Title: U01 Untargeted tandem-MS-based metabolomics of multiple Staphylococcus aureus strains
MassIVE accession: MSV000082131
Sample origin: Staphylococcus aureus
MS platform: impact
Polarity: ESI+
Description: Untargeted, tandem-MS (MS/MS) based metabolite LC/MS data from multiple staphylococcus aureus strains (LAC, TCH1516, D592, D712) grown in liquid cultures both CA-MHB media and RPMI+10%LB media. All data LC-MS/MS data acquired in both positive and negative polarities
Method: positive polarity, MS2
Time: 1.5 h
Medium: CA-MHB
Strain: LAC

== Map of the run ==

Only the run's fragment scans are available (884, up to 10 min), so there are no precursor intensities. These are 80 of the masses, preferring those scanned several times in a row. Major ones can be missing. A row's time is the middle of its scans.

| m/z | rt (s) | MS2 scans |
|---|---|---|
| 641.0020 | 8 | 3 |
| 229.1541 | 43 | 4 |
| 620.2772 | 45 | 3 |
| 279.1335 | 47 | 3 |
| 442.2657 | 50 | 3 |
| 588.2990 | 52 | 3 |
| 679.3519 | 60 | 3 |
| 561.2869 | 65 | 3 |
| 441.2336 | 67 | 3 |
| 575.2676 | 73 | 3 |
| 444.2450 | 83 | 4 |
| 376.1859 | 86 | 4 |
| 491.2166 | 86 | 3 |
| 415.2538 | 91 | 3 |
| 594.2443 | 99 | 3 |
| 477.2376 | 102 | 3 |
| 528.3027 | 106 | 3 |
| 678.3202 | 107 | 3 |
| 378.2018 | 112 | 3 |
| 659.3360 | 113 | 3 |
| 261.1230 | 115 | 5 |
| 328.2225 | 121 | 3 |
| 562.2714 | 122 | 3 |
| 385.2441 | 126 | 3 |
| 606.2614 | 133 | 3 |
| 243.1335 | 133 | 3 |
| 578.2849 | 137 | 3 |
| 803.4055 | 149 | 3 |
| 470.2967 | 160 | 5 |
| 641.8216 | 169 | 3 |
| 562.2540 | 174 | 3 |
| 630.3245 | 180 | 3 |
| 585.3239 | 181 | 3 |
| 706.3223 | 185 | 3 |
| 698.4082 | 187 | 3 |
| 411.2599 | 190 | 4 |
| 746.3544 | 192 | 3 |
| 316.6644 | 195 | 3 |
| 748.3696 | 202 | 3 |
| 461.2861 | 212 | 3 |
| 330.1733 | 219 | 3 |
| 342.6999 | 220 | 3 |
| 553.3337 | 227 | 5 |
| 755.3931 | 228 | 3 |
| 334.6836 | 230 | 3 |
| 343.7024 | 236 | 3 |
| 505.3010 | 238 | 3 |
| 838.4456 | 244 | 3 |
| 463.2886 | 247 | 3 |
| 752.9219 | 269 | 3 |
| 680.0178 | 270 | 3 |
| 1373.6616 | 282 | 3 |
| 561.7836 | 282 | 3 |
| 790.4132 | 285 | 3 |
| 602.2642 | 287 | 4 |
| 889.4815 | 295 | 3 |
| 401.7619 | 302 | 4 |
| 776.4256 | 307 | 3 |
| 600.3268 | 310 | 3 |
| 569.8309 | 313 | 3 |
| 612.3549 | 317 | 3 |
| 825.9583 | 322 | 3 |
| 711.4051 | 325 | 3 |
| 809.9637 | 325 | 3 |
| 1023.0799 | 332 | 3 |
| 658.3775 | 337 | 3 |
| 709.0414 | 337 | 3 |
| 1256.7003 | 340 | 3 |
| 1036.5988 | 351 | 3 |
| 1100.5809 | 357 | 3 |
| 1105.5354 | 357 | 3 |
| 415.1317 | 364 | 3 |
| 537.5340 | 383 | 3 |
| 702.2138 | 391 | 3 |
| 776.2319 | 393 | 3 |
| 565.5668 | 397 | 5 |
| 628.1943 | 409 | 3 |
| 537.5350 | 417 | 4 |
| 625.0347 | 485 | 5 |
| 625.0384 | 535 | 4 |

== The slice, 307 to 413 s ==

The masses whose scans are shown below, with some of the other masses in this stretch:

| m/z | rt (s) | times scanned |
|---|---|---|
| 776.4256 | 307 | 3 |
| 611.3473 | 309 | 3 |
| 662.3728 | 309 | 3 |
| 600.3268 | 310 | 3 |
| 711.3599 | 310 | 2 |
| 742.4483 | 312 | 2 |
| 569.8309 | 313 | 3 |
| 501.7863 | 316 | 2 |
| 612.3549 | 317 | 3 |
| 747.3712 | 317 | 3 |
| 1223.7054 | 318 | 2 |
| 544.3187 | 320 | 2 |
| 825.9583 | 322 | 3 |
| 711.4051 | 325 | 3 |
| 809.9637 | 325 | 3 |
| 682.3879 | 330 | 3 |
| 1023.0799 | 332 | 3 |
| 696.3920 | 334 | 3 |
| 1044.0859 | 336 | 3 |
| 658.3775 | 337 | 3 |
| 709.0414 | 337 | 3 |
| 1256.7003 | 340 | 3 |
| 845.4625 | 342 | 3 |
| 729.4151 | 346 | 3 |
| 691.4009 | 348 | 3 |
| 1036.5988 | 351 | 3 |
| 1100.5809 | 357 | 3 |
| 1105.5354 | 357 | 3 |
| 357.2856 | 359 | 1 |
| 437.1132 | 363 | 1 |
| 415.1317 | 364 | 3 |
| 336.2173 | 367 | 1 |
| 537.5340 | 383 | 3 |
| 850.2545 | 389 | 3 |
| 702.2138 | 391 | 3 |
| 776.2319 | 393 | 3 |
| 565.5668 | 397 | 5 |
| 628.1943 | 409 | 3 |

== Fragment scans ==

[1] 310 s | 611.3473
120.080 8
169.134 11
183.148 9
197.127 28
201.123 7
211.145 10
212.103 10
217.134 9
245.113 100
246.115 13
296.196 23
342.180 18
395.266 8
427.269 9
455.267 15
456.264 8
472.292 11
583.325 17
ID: By mass alone: 169.134 C9H17N2O+, 120.080 C8H10N+.

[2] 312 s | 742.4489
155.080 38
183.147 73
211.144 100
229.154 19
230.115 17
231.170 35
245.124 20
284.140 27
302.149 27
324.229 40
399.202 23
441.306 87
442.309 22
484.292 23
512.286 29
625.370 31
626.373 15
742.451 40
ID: Tentatively CCC(C)C(NC(=O)C(NC(=O)C1CCCN1C(=O)C(Cc1ccccc1)NC(=O)C1CCCN1C(=O)CN)C(C)CC)C(=O)NC(C(=O)O)C(C)C or a related isomer (C38H59N7O8, [M+H]+). (p = 0.52).
Assigned peaks:
- 742.451 = C38H60N7O8+ (precursor)
- 512.286 = C27H38N5O5+
- 484.292 = C26H38N5O4+
- 324.229 = C22H30NO+
- 231.170 = C11H23N2O3+
- 229.154 = C11H21N2O3+
- 211.144 = C11H19N2O2+
- 183.147 = C10H19N2O+
- 155.080 = C7H11N2O2+
Structure candidates for C38H59N7O8 [M+H]+, most likely first:
- 0.42 CCC(C)C(NC(=O)C(NC(=O)C1CCCN1C(=O)C(Cc1ccccc1)NC(=O)C1CCCN1C(=O)CN)C(C)CC)C(=O)NC(C(=O)O)C(C)C
- 0.12 CCC(C)C(NC(=O)C1CCCN1C(=O)C(Cc1ccccc1)NC(=O)C1CCCN1C(=O)CN)C(=O)NC(CC(C)C)C(=O)NC(C(=O)O)C(C)C
- 0.46 other

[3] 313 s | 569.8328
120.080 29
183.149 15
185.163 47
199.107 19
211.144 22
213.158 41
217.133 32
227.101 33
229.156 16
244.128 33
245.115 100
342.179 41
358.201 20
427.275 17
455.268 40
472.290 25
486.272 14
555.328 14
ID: By mass alone: 120.080 C8H10N+. Commonly read as 120.080 (phenylalanine immonium), though other structures fit.

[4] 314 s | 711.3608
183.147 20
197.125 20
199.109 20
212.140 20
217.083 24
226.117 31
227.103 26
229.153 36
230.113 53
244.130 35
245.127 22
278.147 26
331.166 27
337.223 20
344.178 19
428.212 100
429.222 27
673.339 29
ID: No confident match or formula.

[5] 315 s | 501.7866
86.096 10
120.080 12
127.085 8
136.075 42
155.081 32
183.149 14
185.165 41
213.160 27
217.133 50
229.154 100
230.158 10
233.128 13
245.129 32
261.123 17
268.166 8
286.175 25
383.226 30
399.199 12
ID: By mass alone: 120.080 C8H10N+, 86.096 C5H12N+.

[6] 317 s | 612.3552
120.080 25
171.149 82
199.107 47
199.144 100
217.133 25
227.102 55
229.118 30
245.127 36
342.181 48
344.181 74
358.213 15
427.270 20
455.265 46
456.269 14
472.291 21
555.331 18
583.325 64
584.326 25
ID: Not annotated.

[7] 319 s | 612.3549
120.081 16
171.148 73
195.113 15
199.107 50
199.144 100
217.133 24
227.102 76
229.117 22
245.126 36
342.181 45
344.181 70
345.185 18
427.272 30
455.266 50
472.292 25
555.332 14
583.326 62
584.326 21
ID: By mass alone: 120.081 C8H10N+. Commonly read as 120.081 (phenylalanine immonium), though other structures fit.

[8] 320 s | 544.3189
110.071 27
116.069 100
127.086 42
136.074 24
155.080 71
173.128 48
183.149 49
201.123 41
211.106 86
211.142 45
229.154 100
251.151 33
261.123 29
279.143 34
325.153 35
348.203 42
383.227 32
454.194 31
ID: By mass alone: 116.069 C5H10NO2+.

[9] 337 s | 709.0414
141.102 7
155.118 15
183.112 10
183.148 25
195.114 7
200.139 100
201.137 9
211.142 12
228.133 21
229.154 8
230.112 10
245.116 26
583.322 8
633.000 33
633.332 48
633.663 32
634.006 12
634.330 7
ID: By mass alone: 155.118 C8H15N2O+, 141.102 C7H13N2O+.

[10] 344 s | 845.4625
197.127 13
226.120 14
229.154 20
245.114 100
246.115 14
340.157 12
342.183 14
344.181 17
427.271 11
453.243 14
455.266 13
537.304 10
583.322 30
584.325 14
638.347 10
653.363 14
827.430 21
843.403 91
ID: Unknown.

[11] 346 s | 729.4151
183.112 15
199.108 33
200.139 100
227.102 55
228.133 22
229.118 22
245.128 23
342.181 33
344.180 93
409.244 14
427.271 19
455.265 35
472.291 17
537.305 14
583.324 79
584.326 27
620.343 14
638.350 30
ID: Losses from the precursor: C3H9NO2 to 638.350.

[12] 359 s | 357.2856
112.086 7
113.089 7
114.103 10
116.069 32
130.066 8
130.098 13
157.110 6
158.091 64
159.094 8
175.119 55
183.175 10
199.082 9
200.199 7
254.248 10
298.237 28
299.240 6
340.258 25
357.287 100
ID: Tentative: Arg-C12:0 (C18H36N4O3, [M+H]+), C(CCCCCCCCC)CC(=O)NC(CCCN=C(N)N)C(=O)O, or a close isomer. Chain, branch and double-bond positions are not determined.
Assigned peaks:
- 357.287 = C18H37N4O3+ (precursor)
- 340.258 = C18H34N3O3+ (NH3 lost)
- 298.237 = C17H32NO3+ (CH5N3 lost)
- 254.248 = C16H32NO+
- 200.199 = C12H26NO+
- 158.091 = C6H12N3O2+
- 116.069 = C5H10NO2+
- 114.103 = C5H12N3+
- 112.086 = C5H10N3+

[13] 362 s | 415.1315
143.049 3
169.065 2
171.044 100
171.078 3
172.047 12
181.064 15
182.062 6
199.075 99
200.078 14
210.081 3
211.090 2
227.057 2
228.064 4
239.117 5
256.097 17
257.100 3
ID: nafcillin, C21H22N2O5S, [M+H]+, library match (level 2). SMILES CCOc1ccc2ccccc2c1C(=O)NC1C(=O)N2C1SC(C)(C)C2C(=O)O.
Assigned peaks:
- 239.117 = C15H15N2O+
- 211.090 = C10H15N2OS+
- 182.062 = C9H12NOS+
- 169.065 = C12H9O+
- 143.049 = C10H7O+

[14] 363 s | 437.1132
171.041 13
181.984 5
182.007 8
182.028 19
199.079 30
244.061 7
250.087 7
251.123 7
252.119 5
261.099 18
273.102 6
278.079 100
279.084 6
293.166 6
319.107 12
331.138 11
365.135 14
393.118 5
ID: Comes out with scan 13, and the two masses fit one molecule, C21H22N2O5S, as [M+H]+ there and [M+Na]+ here. So this ion is probably C21H22N2NaO5S+.
Assigned peaks:
- 393.118 = C20H22N2NaO3S+ (CO2 lost)
- 365.135 = C20H22NaO5+ (CN2S lost)
- 331.138 = C19H20N2NaO2+
- 199.079 = C10H15O2S+
- 182.007 = C7H4NO5+
- 171.041 = C9H8NaO2+

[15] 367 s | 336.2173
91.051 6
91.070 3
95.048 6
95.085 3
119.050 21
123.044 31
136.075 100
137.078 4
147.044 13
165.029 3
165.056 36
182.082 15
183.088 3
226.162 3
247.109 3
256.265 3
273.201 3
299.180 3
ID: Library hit: C10:0 N-Acyl Tyrosine; C19H29NO4; [M+H]+; CCCCCCCCCC(=O)NC(Cc1ccc(O)cc1)C(=O)O.
Assigned peaks:
- 147.044 = C9H7O2+
- 136.075 = C8H10NO+ tyrosine immonium
- 123.044 = C7H7O2+
- 95.085 = C7H11+
- 95.048 = C6H7O+ (*c1ccc(O)cc1)

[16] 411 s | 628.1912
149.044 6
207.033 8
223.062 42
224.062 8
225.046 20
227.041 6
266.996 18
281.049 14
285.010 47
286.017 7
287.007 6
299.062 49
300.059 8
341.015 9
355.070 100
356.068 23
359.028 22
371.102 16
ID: Level 4: C27H34NO16+.
Assigned peaks:
- 286.017 = C10H8NO9+
- 281.049 = C9H13O10+
- 266.996 = C7H7O11+
- 149.044 = C5H9O5+

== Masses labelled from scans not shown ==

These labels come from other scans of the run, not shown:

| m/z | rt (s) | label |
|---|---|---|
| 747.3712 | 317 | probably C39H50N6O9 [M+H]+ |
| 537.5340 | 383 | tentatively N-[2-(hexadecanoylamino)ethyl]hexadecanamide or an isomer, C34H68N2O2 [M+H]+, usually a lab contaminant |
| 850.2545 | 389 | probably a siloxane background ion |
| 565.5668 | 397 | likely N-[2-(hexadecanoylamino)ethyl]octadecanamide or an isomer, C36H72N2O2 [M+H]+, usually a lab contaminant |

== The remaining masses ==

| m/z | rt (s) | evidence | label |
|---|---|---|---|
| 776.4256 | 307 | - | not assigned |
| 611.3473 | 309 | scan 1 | not assigned |
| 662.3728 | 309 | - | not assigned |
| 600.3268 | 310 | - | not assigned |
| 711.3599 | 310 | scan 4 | not assigned |
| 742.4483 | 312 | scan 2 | tentatively CCC(C)C(NC(=O)C(NC(=O)C1CCCN1C(=O)C(Cc1ccccc1)NC(=O)C1CCCN1C(=O)CN)C(C)CC)C(=O)NC(C(=O)O)C(C)C or an isomer, C38H59N7O8 [M+H]+ |
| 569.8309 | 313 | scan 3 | not assigned |
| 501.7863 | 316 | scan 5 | not assigned |
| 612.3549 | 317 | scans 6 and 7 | not assigned |
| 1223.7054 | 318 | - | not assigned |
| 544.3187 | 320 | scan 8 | not assigned |
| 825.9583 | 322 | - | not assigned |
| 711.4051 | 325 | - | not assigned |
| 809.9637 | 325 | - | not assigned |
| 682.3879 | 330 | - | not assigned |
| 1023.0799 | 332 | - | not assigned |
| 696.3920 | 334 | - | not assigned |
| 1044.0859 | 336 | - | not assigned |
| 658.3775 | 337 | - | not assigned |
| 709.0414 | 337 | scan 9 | not assigned |
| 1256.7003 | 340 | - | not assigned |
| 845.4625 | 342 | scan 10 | not assigned |
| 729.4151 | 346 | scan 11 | not assigned |
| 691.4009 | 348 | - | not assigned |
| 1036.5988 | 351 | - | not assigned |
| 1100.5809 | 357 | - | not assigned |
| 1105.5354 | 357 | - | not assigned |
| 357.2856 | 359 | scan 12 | tentatively Arg-C12:0 or an isomer, C18H36N4O3 [M+H]+ |
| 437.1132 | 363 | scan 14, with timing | probably [M+Na]+ of the molecule that gives 415.1317 (putatively nafcillin) |
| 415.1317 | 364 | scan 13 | putatively nafcillin, C21H22N2O5S [M+H]+ |
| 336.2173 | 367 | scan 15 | putatively C10:0 N-Acyl Tyrosine, C19H29NO4 [M+H]+ |
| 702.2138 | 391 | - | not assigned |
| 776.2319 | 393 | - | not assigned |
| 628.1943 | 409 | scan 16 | C27H34NO16+ |

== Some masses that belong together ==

- At 364 s, 2 masses probably come from one molecule, putatively nafcillin (C21H22N2O5S): 415.1317 [M+H]+ and 437.1132 [M+Na]+.